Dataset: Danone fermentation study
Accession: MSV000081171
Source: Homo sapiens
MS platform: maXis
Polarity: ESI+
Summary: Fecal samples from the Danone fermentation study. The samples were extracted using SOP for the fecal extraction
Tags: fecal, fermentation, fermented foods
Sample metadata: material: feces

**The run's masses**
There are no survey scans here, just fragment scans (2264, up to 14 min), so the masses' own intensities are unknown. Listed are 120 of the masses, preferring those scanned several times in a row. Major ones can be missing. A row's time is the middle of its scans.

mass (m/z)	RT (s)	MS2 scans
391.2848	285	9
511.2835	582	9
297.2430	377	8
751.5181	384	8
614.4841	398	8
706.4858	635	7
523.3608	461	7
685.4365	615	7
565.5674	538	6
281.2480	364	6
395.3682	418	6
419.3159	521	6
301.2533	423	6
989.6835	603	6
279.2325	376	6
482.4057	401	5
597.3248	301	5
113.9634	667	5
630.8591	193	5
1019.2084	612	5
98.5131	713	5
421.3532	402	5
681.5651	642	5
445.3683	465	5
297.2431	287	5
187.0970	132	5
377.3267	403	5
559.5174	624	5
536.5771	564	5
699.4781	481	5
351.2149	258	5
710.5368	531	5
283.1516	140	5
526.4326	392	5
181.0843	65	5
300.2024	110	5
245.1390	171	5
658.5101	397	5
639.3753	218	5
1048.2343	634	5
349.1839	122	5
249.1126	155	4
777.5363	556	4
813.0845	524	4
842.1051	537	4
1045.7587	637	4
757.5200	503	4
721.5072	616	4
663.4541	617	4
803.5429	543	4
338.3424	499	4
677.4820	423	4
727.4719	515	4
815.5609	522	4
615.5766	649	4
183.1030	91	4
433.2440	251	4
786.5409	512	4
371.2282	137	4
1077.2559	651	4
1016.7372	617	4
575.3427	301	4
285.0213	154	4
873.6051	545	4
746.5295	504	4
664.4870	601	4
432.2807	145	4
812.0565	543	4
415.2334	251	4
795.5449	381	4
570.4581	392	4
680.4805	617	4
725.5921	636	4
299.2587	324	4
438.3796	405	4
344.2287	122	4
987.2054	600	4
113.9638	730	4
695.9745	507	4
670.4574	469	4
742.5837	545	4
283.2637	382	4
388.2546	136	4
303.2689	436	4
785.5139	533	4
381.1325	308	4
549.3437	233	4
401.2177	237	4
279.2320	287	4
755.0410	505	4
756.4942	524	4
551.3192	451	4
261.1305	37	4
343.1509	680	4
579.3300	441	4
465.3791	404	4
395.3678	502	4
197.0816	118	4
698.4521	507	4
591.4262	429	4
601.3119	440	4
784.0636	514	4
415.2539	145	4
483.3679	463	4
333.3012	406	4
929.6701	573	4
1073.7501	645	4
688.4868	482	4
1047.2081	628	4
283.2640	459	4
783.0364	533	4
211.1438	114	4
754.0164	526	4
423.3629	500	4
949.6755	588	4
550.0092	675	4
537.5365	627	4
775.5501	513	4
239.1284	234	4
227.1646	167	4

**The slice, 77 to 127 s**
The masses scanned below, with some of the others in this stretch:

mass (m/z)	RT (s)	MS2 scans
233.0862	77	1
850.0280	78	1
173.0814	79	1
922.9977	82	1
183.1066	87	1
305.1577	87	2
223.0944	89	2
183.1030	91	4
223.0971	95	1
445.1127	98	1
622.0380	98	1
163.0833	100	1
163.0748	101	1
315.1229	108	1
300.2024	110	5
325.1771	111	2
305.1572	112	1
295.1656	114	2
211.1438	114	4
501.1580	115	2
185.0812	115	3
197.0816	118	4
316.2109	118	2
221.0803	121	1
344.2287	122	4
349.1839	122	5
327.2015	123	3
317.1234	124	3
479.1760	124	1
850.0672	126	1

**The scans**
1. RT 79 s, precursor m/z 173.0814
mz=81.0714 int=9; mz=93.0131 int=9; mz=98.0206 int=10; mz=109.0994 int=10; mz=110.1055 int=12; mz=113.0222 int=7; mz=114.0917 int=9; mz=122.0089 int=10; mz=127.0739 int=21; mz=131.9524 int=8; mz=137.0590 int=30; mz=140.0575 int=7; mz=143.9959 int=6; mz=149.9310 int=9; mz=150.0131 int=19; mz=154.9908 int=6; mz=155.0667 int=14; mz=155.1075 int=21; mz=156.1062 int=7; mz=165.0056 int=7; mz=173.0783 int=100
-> Neutral losses: 2 H2O to 137.0590.

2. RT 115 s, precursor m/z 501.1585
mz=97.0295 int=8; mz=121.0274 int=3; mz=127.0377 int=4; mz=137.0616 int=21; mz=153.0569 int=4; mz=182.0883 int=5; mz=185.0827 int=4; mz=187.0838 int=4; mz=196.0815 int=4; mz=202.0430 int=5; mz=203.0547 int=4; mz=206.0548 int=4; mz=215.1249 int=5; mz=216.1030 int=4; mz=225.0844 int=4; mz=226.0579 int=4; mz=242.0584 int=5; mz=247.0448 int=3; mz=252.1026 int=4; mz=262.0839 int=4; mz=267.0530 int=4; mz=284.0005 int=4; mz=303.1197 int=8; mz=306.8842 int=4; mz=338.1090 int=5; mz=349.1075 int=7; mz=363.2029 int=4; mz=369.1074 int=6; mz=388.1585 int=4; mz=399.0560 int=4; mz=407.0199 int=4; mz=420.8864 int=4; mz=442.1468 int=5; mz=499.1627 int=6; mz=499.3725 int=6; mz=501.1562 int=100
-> Ion formula probably C20H30NaO13+. This ion alone may not settle the call.

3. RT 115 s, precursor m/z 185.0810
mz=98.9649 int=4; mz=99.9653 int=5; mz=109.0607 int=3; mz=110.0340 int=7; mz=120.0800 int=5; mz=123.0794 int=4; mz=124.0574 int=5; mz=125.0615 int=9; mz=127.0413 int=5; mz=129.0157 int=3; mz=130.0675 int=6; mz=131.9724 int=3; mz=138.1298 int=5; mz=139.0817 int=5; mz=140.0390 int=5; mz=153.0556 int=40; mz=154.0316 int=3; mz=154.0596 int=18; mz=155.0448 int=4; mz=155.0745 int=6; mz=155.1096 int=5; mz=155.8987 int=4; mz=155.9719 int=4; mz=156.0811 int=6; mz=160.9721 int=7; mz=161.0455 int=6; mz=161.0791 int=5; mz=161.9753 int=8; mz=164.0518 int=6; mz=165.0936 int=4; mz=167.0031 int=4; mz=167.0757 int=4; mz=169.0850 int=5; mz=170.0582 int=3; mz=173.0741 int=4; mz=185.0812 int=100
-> Neutral losses: CH4O to 153.0556. Low-mass fragments fit 155.0448 C6H7N2O3+, 120.0800 C8H10N+.

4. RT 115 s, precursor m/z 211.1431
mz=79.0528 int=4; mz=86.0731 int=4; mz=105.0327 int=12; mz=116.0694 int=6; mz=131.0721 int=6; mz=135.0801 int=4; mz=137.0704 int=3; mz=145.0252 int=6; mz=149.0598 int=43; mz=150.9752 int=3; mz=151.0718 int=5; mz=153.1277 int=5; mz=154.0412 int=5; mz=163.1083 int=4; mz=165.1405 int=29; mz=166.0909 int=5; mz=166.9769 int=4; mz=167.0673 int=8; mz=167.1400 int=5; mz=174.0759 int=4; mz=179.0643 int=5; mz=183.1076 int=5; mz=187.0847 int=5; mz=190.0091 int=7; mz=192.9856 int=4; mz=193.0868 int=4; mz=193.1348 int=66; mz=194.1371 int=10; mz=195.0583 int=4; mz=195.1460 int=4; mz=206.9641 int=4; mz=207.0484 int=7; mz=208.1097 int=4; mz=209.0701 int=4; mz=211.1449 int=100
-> The ion is C11H19N2O2+. This scan alone may not settle the call.

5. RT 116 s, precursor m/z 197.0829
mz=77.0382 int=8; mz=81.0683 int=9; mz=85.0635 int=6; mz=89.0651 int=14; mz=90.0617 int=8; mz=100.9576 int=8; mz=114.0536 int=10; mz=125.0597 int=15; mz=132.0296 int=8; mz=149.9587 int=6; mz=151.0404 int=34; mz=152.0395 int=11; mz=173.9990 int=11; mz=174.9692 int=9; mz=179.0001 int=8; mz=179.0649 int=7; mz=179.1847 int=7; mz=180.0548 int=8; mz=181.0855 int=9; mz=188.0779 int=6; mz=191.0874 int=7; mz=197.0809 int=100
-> Neutral losses: NH3 to 180.0548, C2H6O to 151.0404. Low-mass fragments fit 77.0382 C6H5+.

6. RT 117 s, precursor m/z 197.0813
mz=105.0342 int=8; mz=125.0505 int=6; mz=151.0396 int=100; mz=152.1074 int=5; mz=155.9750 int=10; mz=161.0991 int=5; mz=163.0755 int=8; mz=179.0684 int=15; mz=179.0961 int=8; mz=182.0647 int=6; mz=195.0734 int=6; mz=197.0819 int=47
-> Ion C10H13O4+, likely [M+H]+ of C10H12O4; structure open.
Peak formulas, by exact mass: 197.0819 C10H13O4+ (precursor); 151.0396 C8H7O3+ (loss of C2H6O); 105.0342 C7H5O+ (loss of C3H8O3)

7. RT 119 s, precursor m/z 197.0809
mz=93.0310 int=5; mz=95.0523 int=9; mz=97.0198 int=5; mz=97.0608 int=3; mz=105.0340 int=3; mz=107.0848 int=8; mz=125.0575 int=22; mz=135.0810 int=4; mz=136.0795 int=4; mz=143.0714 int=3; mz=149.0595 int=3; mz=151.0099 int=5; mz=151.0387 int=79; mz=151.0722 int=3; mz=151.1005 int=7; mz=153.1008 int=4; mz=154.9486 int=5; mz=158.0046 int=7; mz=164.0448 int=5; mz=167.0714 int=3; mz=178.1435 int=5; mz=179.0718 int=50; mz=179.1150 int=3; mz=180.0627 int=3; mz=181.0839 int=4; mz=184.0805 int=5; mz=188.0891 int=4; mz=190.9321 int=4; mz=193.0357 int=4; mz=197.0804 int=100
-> [M+H]+ of C10H12O4; best candidate, uncertain: beta-Hydroxypropiovanillone, COc1cc(C(=O)CCO)ccc1O. Class: Organooxygen compounds. This scan alone may not settle the call.
Peak formulas, by exact mass: 197.0804 C10H13O4+ (precursor); 151.0387 C8H7O3+ (loss of C2H6O); 135.0810 C9H11O+ (loss of CH2O3); 107.0848 C8H11+ (loss of C2H2O4); 105.0340 C7H5O+ (loss of C3H8O3)
Chance of each structure for C10H12O4 [M+H]+: beta-Hydroxypropiovanillone, COc1cc(C(=O)CCO)ccc1O (0.54); 3-hydroxy-1-(3-hydroxy-4-methoxyphenyl)propan-1-one, COc1ccc(C(=O)CCO)cc1O (0.03); none of these (0.43)

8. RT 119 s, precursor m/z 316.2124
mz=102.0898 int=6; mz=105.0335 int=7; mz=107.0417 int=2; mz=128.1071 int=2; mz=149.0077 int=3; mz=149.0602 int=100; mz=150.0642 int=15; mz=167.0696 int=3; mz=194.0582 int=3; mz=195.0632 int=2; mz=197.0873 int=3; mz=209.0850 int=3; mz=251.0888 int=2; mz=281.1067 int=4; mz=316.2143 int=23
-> Ion formula probably C16H30NO5+. This scan alone may not settle the call.
Peak formulas, by exact mass: 316.2143 C16H30NO5+ (precursor); 149.0602 C9H9O2+; 105.0335 C7H5O+

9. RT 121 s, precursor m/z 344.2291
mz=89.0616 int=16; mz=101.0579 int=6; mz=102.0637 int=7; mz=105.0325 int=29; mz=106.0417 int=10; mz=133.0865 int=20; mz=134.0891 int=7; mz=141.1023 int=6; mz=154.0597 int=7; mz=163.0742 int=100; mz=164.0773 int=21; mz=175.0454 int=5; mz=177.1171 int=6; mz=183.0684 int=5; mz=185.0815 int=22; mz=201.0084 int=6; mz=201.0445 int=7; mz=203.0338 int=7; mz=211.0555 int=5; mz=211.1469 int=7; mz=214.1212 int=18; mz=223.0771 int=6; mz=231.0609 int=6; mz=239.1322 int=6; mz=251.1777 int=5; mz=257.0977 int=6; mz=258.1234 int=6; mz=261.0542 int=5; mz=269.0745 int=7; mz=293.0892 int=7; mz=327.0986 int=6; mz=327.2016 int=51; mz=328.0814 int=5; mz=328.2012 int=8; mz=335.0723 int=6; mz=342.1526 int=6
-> [M+NH4]+ of C14H30O8, probably heptaethylene glycol, OCCOCCOCCOCCOCCOCCOCCO. Class: Organooxygen compounds. This scan alone may not settle the call.
Peak formulas, by exact mass: 327.2016 C14H31O8+ (loss of NH3); 185.0815 C9H13O4+; 163.0742 C10H11O2+; 133.0865 C6H13O3+ (*CCOCCOCCO); 106.0417 C7H6O+•; 105.0325 C7H5O+
Chance of each structure for C14H30O8 [M+NH4]+: heptaethylene glycol, OCCOCCOCCOCCOCCOCCOCCO (0.86); none of these (0.14)

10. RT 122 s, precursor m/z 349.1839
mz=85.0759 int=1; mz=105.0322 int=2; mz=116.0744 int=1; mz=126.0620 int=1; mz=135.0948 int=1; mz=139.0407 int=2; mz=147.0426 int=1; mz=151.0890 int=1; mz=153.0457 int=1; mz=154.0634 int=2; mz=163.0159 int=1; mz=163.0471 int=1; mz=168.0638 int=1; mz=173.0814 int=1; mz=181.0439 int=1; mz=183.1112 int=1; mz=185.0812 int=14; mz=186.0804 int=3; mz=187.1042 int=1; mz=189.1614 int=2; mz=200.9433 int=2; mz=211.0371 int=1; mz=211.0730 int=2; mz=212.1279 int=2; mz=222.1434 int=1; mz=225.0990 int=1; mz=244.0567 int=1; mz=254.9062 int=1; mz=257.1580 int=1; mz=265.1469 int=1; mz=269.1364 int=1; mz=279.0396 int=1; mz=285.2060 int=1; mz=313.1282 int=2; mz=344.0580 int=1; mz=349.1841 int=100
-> Elutes with scan 9, and together they fit one molecule, C14H30O8, as [M+NH4]+ there and [M+Na]+ here. So this ion is probably C14H30NaO8+.

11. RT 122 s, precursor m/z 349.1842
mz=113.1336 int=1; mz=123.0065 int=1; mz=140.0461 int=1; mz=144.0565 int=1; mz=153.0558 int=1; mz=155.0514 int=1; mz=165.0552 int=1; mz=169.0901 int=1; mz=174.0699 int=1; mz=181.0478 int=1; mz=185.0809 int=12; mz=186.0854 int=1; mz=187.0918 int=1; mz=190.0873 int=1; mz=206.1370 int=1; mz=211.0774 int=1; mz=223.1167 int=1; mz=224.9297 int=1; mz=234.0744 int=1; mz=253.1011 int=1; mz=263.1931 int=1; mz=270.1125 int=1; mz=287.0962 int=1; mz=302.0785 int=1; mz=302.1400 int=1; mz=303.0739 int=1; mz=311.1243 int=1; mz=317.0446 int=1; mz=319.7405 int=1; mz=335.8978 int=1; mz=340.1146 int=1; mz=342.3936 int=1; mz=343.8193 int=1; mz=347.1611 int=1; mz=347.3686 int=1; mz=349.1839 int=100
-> Elutes with scan 9, and the two masses fit one molecule, C14H30O8, as [M+NH4]+ there and [M+Na]+ here. [M+Na]+ of C14H30O8, probably heptaethylene glycol, OCCOCCOCCOCCOCCOCCOCCO. Class: Organooxygen compounds. This ion alone may not settle the call.
Peak formulas, by exact mass: 349.1839 C14H30NaO8+ (precursor); 223.1167 C9H19O6+ (loss of C5H11NaO2); 185.0809 C9H13O4+; 165.0552 C9H9O3+

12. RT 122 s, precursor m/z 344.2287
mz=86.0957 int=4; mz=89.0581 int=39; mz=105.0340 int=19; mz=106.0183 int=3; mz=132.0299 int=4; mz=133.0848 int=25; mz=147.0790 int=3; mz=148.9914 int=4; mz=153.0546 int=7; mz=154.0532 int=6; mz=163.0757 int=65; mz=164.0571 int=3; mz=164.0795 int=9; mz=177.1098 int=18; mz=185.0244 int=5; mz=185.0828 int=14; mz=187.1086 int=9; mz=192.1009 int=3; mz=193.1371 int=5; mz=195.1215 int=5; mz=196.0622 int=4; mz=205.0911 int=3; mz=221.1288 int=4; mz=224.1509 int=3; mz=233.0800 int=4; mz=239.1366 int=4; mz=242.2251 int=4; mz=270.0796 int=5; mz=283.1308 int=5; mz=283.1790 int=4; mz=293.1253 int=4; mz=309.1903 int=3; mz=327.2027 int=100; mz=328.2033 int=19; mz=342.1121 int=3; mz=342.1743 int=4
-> [M+NH4]+ of C14H30O8, probably heptaethylene glycol, OCCOCCOCCOCCOCCOCCOCCO. Class: Organooxygen compounds.
Peak formulas, by exact mass: 327.2027 C14H31O8+ (loss of NH3); 195.1215 C8H19O5+ (*OCCOCCOCCOCCO); 163.0757 C10H11O2+; 153.0546 C8H9O3+; 133.0848 C6H13O3+ (*CCOCCOCCO); 105.0340 C7H5O+
Chance of each structure for C14H30O8 [M+NH4]+: heptaethylene glycol, OCCOCCOCCOCCOCCOCCOCCO (0.89); none of these (0.11)

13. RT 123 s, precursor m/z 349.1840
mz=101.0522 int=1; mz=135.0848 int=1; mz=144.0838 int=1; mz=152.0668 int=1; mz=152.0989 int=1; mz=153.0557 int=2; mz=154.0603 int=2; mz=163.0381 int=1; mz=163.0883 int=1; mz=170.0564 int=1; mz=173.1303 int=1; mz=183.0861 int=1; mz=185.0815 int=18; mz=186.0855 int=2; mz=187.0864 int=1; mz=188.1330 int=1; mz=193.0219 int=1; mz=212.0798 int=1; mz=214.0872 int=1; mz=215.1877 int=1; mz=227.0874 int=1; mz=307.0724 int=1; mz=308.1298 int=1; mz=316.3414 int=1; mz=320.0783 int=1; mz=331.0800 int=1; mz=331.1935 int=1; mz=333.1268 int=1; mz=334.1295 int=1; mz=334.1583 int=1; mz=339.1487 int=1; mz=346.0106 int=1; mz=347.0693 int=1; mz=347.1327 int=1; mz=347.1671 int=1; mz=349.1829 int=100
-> Elutes with scan 9, and the two masses fit one molecule, C14H30O8, as [M+NH4]+ there and [M+Na]+ here. [M+Na]+ of C14H30O8, probably heptaethylene glycol, OCCOCCOCCOCCOCCOCCOCCO. Class: Organooxygen compounds. This ion alone may not settle the call.
Peak formulas, by exact mass: 349.1829 C14H30NaO8+ (precursor); 185.0815 C9H13O4+; 183.0861 C6H15O6+ (loss of C8H15NaO2)

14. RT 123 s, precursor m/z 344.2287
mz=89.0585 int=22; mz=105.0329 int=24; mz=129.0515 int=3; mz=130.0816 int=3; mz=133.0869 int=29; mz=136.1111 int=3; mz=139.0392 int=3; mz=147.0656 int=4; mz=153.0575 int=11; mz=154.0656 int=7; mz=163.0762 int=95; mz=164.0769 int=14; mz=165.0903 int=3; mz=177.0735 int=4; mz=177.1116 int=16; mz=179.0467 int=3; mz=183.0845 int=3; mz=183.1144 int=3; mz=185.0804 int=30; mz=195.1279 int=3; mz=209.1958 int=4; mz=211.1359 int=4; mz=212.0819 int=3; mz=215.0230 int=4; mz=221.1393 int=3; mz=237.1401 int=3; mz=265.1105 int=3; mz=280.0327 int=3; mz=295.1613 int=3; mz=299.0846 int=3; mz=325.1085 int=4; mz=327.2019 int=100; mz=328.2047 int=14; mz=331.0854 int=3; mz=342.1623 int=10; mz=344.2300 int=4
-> [M+NH4]+ of C14H30O8, probably heptaethylene glycol, OCCOCCOCCOCCOCCOCCOCCO. Class: Organooxygen compounds.
Peak formulas, by exact mass: 344.2300 C14H34NO8+ (precursor); 327.2019 C14H31O8+ (loss of NH3); 185.0804 C9H13O4+; 177.1116 C8H17O4+ (*CCOCCOCCOCCO); 163.0762 C10H11O2+; 147.0656 C6H11O4+; 105.0329 C7H5O+
Chance of each structure for C14H30O8 [M+NH4]+: heptaethylene glycol, OCCOCCOCCOCCOCCOCCOCCO (0.89); none of these (0.11)

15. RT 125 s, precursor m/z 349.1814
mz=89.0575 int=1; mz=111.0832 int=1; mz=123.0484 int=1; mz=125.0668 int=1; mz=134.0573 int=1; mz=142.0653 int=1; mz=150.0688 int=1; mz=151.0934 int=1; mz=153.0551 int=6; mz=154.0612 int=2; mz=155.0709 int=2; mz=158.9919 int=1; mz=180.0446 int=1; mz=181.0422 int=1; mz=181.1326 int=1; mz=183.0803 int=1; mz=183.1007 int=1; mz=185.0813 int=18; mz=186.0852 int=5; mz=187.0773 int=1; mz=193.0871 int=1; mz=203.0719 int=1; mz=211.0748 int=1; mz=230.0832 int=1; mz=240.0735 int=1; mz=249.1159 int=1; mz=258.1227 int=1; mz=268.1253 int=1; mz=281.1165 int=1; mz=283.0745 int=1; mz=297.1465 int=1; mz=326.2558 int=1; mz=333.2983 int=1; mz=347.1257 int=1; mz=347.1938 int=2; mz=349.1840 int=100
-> Elutes with scan 9, and the two masses fit one molecule, C14H30O8, as [M+NH4]+ there and [M+Na]+ here. Going by this scan only: Low-mass fragments fit 155.0709 C8H11O3+, 153.0551 C8H9O3+, 142.0653 C10H8N+.

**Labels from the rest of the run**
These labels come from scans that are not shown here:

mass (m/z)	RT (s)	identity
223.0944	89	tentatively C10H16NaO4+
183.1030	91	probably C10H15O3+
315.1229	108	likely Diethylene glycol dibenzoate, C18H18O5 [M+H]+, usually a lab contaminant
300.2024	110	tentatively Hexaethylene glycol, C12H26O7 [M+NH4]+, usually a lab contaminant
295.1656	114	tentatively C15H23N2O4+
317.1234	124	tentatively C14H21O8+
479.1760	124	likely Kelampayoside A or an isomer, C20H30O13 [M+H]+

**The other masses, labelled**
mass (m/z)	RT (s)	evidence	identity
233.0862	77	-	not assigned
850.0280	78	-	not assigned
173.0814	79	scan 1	not assigned
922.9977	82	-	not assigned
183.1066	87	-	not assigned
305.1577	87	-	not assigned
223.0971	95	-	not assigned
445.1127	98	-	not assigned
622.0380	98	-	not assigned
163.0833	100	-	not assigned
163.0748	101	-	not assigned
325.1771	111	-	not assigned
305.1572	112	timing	probably [M+Na]+ of the molecule that gives 300.2024 (tentatively Hexaethylene glycol), usually a lab contaminant
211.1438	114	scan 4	probably C11H19N2O2+
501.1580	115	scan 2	tentatively C20H30NaO13+
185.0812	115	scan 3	not assigned
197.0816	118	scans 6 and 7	tentatively beta-Hydroxypropiovanillone, C10H12O4 [M+H]+
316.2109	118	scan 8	tentatively C16H30NO5+
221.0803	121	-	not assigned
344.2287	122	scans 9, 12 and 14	likely heptaethylene glycol, C14H30O8 [M+NH4]+, usually a lab contaminant
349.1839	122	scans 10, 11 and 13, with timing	probably [M+Na]+ of the molecule that gives 344.2287 (likely heptaethylene glycol), usually a lab contaminant
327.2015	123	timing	probably [M+H]+ of the molecule that gives 344.2287 (likely heptaethylene glycol), usually a lab contaminant
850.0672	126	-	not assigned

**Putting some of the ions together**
- At 110 s, 2 masses probably come from one molecule, tentatively Hexaethylene glycol (C12H26O7), usually a lab contaminant: 300.2024 [M+NH4]+ and 305.1572 [M+Na]+.
- At 122 s, 3 masses probably come from one molecule, likely heptaethylene glycol (C14H30O8), usually a lab contaminant: 344.2287 [M+NH4]+, 327.2015 [M+H]+ and 349.1839 [M+Na]+.